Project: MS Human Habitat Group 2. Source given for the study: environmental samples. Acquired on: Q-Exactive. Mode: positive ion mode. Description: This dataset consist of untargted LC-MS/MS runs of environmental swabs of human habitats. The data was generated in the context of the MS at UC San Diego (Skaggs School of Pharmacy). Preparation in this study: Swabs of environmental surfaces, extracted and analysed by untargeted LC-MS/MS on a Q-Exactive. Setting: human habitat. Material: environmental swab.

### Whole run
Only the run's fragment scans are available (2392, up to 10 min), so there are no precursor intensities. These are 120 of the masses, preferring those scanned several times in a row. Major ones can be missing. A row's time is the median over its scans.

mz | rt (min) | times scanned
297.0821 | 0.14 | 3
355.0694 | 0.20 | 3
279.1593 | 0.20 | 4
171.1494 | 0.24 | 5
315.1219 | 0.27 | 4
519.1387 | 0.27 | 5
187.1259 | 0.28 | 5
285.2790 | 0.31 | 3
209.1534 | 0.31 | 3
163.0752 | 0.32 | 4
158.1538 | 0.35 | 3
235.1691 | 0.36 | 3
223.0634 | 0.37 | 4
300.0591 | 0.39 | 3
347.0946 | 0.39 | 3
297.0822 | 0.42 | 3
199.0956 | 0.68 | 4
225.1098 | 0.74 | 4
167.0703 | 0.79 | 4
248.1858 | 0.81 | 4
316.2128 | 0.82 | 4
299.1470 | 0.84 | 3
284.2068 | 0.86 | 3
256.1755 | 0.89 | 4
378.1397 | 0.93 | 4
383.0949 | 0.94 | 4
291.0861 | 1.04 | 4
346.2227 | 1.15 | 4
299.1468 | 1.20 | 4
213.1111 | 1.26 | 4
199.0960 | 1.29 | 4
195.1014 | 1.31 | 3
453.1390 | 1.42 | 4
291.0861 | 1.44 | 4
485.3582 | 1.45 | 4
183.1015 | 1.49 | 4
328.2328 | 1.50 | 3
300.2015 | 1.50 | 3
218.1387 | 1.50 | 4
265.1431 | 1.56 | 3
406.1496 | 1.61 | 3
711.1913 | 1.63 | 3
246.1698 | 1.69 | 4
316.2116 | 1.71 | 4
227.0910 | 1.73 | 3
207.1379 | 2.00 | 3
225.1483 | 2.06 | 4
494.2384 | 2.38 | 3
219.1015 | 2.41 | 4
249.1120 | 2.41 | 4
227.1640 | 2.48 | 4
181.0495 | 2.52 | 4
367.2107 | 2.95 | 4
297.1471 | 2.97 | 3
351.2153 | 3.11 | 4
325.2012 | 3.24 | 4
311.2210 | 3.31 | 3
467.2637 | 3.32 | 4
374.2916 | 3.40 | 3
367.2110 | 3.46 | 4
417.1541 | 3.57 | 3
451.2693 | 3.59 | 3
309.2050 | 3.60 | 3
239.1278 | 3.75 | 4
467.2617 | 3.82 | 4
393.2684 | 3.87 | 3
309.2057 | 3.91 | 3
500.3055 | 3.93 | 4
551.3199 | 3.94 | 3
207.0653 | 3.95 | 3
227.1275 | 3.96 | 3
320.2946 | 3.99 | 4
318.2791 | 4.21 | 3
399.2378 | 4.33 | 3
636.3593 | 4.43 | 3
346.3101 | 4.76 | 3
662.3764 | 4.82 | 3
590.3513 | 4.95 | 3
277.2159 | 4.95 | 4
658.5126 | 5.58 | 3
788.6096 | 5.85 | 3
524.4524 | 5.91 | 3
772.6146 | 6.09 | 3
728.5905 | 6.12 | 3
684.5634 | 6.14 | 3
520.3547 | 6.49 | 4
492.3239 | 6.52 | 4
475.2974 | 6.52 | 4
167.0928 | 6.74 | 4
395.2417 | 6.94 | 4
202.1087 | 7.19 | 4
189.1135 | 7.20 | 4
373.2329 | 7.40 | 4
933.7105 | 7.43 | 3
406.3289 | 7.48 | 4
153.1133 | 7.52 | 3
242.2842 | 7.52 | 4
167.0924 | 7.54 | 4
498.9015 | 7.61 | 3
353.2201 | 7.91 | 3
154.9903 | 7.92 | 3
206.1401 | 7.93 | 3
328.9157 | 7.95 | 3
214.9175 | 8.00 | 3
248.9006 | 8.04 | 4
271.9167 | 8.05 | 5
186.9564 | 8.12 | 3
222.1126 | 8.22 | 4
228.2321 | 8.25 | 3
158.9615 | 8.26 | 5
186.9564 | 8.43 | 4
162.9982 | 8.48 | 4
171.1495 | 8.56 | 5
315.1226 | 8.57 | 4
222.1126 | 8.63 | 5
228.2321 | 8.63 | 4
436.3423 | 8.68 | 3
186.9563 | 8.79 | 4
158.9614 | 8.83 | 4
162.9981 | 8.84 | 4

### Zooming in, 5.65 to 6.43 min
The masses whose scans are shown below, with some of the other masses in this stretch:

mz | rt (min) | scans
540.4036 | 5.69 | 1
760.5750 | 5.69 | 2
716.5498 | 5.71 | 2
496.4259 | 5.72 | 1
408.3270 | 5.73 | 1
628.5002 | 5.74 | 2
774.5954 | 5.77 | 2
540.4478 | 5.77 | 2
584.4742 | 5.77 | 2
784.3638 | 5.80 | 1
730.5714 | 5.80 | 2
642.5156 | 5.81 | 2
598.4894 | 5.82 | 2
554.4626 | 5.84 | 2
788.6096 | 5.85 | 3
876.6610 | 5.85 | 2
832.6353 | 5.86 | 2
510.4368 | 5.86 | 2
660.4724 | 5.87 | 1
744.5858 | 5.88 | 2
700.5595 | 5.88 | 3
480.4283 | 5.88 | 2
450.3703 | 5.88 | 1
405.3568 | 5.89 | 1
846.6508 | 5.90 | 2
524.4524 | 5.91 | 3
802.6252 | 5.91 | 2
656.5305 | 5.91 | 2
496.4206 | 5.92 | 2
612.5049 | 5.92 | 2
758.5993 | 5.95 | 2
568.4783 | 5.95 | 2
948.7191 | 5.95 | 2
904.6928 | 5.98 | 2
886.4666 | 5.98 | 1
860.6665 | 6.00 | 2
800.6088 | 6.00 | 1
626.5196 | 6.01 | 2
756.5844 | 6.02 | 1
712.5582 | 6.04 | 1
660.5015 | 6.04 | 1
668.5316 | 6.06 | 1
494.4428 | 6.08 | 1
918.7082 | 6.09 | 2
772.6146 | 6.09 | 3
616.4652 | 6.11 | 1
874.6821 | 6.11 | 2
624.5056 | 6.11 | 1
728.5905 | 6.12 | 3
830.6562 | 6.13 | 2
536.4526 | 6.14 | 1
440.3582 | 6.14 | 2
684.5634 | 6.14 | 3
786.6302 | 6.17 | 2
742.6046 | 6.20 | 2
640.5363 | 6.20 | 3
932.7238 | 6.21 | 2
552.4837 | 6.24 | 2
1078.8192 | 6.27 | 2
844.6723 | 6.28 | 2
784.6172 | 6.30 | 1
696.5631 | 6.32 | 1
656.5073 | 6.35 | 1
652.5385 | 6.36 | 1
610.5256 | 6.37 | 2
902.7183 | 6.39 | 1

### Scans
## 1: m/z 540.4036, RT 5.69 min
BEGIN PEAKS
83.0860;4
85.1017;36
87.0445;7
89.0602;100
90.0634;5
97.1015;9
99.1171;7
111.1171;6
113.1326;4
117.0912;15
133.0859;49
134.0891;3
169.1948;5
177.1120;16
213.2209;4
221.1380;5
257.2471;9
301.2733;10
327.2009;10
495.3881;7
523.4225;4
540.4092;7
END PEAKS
Fragments with one fitting formula: 133.0859 C6H13O3+, 117.0912 C6H13O2+, 97.1015 C7H13+, 89.0602 C4H9O2+, 85.1017 C6H13+. Formula candidates: C27H59NO7P+ 0.10.

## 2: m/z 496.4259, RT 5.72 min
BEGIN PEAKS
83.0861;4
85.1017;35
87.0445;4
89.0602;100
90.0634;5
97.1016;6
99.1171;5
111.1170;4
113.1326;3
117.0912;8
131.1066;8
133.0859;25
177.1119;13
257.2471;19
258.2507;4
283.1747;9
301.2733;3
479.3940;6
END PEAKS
Fragments with one fitting formula: 133.0859 C6H13O3+, 131.1066 C7H15O2+, 117.0912 C6H13O2+, 89.0602 C4H9O2+, 85.1017 C6H13+.

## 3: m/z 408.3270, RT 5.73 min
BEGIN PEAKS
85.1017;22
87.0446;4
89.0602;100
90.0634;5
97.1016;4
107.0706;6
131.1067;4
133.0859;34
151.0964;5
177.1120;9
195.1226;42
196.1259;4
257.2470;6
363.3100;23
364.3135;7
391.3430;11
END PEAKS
Fragments with one fitting formula: 133.0859 C6H13O3+, 107.0706 C4H11O3+, 89.0602 C4H9O2+, 85.1017 C6H13+.

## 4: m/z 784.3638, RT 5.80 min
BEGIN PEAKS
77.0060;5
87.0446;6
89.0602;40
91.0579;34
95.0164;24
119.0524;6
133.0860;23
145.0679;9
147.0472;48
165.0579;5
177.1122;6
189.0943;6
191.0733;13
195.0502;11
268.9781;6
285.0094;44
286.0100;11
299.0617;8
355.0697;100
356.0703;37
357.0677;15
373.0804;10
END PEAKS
Fragments with one fitting formula: 133.0860 C6H13O3+, 89.0602 C4H9O2+, 87.0446 C4H7O2+.

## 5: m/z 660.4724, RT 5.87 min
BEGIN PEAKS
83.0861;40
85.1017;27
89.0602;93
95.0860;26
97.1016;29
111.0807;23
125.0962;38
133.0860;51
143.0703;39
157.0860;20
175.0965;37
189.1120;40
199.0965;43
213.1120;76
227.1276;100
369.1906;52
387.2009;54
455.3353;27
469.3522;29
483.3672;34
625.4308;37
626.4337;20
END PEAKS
Fragments with one fitting formula: 143.0703 C7H11O3+, 133.0860 C6H13O3+, 97.1016 C7H13+, 89.0602 C4H9O2+, 83.0861 C6H11+.

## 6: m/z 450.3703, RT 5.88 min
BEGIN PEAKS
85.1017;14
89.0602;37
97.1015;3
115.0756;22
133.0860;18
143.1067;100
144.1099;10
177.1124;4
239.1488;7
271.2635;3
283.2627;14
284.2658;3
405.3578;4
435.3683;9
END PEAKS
Fragments with one fitting formula: 143.1067 C8H15O2+, 133.0860 C6H13O3+, 115.0756 C6H11O2+, 89.0602 C4H9O2+, 85.1017 C6H13+.

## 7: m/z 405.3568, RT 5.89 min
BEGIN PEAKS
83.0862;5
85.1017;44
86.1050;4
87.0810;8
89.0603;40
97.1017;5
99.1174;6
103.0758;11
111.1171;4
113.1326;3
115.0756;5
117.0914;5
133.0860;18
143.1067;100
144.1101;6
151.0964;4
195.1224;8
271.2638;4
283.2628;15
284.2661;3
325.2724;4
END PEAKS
Ion formula probably C23H49O5+. Another ion of the same compound would help confirm this. (p = 0.70)

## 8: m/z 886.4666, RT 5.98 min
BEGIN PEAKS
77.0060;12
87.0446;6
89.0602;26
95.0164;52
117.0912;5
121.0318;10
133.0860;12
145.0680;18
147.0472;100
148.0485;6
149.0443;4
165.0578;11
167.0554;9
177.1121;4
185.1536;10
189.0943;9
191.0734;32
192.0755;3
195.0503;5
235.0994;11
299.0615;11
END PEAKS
Fragments with one fitting formula: 133.0860 C6H13O3+, 89.0602 C4H9O2+, 87.0446 C4H7O2+.

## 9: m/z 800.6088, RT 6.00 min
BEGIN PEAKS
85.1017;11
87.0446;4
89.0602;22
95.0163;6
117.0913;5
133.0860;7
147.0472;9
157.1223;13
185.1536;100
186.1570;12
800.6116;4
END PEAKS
Tentatively CCCCCCCCCCOCCOCCOCCOCCOCCOCCOCCOCCOCCOCCOCCOC(=O)CCCCCCCC or a related isomer (C41H82O13, [M+NH4]+). (p = 0.58) Class: Fatty Acyls.

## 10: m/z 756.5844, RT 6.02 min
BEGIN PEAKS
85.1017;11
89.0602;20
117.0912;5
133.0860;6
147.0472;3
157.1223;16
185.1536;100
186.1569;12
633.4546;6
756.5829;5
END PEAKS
Fragments with one fitting formula: 157.1223 C9H17O2+, 133.0860 C6H13O3+, 89.0602 C4H9O2+, 85.1017 C6H13+. Formula candidates: C39H82NO12+ 0.11.

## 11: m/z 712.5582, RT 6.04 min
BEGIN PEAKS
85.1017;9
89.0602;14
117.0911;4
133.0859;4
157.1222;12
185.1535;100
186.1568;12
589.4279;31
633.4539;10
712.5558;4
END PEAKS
Fragments with one fitting formula: 157.1222 C9H17O2+, 89.0602 C4H9O2+, 85.1017 C6H13+.

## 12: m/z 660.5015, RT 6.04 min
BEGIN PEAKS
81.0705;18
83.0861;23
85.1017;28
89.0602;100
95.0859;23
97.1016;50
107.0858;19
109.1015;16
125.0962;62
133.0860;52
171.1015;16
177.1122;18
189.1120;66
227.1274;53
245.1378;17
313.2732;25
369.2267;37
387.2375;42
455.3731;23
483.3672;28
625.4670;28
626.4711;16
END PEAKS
Precursor loses H2O + NH3 to 625.4670. Fragments with one fitting formula: 133.0860 C6H13O3+, 97.1016 C7H13+, 95.0859 C7H11+, 89.0602 C4H9O2+, 85.1017 C6H13+.

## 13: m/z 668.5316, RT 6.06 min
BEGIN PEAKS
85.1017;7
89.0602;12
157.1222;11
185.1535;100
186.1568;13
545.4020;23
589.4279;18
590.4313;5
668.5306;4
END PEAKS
Fragments with one fitting formula: 157.1222 C9H17O2+, 89.0602 C4H9O2+, 85.1017 C6H13+. Formula candidates: C35H74NO10+ 0.15.

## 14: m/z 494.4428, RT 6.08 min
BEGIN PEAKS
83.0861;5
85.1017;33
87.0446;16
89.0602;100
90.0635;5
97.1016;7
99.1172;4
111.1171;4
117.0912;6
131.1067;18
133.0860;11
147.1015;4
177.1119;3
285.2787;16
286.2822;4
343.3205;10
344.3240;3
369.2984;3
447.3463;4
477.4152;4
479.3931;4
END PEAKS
Tentatively CCCCCCCCCCCCCCOCC(C)OCC(C)OCC(C)OCCOCCO or a related isomer (C27H56O6, [M+NH4]+). (p = 0.51).
Structure candidates for C27H56O6 [M+NH4]+, most likely first:
CCCCCCCCCCCCCCOCC(C)OCC(C)OCC(C)OCCOCCO, p=25%
CCCCCCCCCCCCCCOCCOCCOCC(C)OCCOCCOCC (in silico), p=4%
none of these, p=71%

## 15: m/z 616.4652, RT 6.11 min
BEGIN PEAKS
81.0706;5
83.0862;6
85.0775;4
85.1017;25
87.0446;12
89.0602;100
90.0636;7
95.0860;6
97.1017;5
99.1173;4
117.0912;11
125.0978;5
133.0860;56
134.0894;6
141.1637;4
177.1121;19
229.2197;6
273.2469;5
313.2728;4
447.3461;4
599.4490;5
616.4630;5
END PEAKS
Tentatively CCCCCCCCCCOCCOCCOCCOCCOCCOCCOCCOCCOCCOCCO or a related isomer (C30H62O11, [M+NH4]+). (p = 0.52). Class: Organooxygen compounds.
Structure candidates for C30H62O11 [M+NH4]+, most likely first:
CCCCCCCCCCOCCOCCOCCOCCOCCOCCOCCOCCOCCOCCO, p=35%
none of these, p=65%

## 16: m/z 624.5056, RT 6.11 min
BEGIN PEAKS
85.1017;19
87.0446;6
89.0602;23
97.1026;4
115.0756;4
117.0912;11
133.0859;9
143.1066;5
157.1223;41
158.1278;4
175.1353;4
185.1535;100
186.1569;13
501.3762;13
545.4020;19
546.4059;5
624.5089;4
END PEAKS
[M+NH4]+ of C33H66O9; probably CCCCCCCCCCOCCOCCOCCOCCOCCOCCOCCOC(=O)CCCCCCCC or a near isomer. (p = 0.73) Class: Fatty Acyls.

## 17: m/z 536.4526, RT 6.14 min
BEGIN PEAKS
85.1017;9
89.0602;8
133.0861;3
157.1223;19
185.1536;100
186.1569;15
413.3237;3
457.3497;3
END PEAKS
Fragments with one fitting formula: 157.1223 C9H17O2+, 89.0602 C4H9O2+, 85.1017 C6H13+. Formula candidates: C29H62NO7+ 0.74.

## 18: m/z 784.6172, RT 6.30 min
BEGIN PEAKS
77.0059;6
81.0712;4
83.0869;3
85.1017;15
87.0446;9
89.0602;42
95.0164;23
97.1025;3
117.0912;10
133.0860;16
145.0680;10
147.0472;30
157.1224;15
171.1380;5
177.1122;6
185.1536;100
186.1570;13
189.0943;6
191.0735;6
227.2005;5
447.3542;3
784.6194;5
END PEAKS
Fragments with one fitting formula: 157.1224 C9H17O2+, 133.0860 C6H13O3+, 117.0912 C6H13O2+, 89.0602 C4H9O2+, 85.1017 C6H13+.

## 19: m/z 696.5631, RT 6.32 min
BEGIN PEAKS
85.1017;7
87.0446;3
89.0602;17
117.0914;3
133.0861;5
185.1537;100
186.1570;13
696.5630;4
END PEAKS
Fragments with one fitting formula: 133.0861 C6H13O3+, 89.0602 C4H9O2+, 85.1017 C6H13+. Formula candidates: C37H78NO10+ 0.43.

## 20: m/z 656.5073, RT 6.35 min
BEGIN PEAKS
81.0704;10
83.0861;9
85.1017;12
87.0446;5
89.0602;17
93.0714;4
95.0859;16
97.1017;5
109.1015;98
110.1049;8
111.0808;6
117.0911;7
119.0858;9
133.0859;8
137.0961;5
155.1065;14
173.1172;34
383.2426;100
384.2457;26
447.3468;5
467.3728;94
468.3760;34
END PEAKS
Ion formula probably C37H70NO8+.

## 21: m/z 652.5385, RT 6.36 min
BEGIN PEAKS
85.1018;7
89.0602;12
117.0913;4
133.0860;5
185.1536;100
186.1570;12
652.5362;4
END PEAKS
Fragments with one fitting formula: 89.0602 C4H9O2+, 85.1018 C6H13+.

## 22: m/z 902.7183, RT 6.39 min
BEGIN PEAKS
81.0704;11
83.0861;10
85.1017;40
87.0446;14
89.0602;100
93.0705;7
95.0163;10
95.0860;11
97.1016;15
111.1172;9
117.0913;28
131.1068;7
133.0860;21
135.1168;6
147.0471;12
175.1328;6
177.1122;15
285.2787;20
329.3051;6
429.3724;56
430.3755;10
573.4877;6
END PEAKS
Fragments with one fitting formula: 133.0860 C6H13O3+, 117.0913 C6H13O2+, 97.1016 C7H13+, 89.0602 C4H9O2+, 85.1017 C6H13+.

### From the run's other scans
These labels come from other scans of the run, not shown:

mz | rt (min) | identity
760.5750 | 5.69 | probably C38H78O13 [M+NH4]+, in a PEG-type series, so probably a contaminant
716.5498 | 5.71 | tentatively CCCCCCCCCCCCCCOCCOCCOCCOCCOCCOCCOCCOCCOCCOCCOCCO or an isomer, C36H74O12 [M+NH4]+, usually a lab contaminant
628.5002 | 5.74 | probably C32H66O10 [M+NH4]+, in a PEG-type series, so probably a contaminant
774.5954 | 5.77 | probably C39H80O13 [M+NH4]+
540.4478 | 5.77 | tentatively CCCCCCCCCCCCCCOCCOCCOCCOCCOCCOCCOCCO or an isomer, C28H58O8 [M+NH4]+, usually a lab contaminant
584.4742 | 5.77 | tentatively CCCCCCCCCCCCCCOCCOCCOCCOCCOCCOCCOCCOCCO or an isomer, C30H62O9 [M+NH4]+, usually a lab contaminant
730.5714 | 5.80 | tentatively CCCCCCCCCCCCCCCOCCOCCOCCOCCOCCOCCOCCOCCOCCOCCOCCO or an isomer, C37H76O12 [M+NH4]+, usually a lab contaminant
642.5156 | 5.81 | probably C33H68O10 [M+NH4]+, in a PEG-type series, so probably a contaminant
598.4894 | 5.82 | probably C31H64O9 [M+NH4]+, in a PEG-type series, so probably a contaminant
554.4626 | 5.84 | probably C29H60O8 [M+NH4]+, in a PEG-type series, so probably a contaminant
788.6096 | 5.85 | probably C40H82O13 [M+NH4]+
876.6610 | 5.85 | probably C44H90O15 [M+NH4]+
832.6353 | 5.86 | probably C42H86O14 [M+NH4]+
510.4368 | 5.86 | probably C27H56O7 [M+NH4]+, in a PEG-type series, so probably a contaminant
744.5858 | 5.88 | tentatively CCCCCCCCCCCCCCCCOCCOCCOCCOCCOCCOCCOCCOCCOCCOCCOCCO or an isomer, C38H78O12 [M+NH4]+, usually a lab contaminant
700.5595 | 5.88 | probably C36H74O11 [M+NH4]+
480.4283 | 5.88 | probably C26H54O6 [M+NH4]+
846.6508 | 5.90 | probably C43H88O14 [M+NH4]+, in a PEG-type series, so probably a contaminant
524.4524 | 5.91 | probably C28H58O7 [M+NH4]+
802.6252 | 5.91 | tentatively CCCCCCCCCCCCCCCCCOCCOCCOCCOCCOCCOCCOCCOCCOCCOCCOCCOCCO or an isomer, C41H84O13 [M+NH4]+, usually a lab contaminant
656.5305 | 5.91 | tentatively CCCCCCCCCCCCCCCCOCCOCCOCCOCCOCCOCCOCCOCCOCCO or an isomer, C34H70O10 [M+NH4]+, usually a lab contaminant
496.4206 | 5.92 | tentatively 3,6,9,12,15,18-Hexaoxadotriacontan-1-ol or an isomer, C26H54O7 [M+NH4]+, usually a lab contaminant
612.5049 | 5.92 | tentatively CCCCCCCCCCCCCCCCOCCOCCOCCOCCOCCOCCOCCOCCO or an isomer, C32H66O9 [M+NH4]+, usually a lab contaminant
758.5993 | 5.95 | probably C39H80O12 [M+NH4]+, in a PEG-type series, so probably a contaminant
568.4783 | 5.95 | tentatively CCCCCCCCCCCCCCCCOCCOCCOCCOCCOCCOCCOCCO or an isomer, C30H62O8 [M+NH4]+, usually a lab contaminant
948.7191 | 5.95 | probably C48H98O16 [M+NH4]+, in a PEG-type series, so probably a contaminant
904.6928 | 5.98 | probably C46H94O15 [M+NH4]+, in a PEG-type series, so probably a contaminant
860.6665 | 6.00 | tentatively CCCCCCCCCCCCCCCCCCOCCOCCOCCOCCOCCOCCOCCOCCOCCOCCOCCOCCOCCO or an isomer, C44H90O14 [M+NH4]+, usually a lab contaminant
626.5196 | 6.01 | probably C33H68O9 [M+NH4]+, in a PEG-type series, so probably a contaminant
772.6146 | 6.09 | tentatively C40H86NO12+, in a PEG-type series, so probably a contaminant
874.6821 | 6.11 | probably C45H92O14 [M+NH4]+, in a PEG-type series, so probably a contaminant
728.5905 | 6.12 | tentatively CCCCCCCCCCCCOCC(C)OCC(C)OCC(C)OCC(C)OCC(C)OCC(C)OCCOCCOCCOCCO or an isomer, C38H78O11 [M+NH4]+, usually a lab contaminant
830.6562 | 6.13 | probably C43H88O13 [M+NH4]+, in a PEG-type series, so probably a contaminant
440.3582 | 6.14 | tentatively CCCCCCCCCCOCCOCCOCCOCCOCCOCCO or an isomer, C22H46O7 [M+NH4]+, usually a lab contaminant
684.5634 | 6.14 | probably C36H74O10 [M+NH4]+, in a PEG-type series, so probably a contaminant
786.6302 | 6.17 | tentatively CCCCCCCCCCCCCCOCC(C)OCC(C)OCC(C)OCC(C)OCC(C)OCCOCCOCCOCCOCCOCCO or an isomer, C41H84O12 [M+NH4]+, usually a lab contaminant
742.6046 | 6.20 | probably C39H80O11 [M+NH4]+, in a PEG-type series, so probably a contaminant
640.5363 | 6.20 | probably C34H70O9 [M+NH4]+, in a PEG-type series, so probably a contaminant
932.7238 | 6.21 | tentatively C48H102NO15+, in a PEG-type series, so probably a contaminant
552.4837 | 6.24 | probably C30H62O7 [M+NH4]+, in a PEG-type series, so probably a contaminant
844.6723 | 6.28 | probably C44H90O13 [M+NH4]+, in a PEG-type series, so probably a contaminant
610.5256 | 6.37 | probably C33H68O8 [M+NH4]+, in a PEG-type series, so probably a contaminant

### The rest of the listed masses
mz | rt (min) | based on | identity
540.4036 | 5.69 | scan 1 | unknown
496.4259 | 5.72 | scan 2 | unknown
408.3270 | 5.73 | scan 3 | unknown
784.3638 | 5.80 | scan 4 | unknown
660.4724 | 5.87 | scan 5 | unknown
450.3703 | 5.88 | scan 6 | unknown
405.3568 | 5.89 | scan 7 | tentatively C23H49O5+
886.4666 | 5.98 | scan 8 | unknown
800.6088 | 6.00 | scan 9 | tentatively CCCCCCCCCCOCCOCCOCCOCCOCCOCCOCCOCCOCCOCCOCCOC(=O)CCCCCCCC or an isomer, C41H82O13 [M+NH4]+, usually a lab contaminant
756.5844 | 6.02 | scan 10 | unknown
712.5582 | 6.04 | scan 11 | unknown
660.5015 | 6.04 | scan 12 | unknown
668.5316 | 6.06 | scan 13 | unknown
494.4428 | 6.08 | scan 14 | tentatively CCCCCCCCCCCCCCOCC(C)OCC(C)OCC(C)OCCOCCO or an isomer, C27H56O6 [M+NH4]+, usually a lab contaminant
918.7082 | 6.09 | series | probably a PEG-type polymer or detergent, in a series 44.026 Da apart in neutral mass
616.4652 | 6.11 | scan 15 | tentatively CCCCCCCCCCOCCOCCOCCOCCOCCOCCOCCOCCOCCOCCO or an isomer, C30H62O11 [M+NH4]+, usually a lab contaminant
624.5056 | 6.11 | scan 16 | likely CCCCCCCCCCOCCOCCOCCOCCOCCOCCOCCOC(=O)CCCCCCCC or an isomer, C33H66O9 [M+NH4]+, usually a lab contaminant
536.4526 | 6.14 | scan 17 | unknown
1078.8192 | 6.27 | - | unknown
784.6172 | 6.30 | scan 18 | unknown
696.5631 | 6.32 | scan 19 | unknown
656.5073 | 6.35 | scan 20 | tentatively C37H70NO8+
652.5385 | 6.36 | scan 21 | unknown
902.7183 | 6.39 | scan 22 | unknown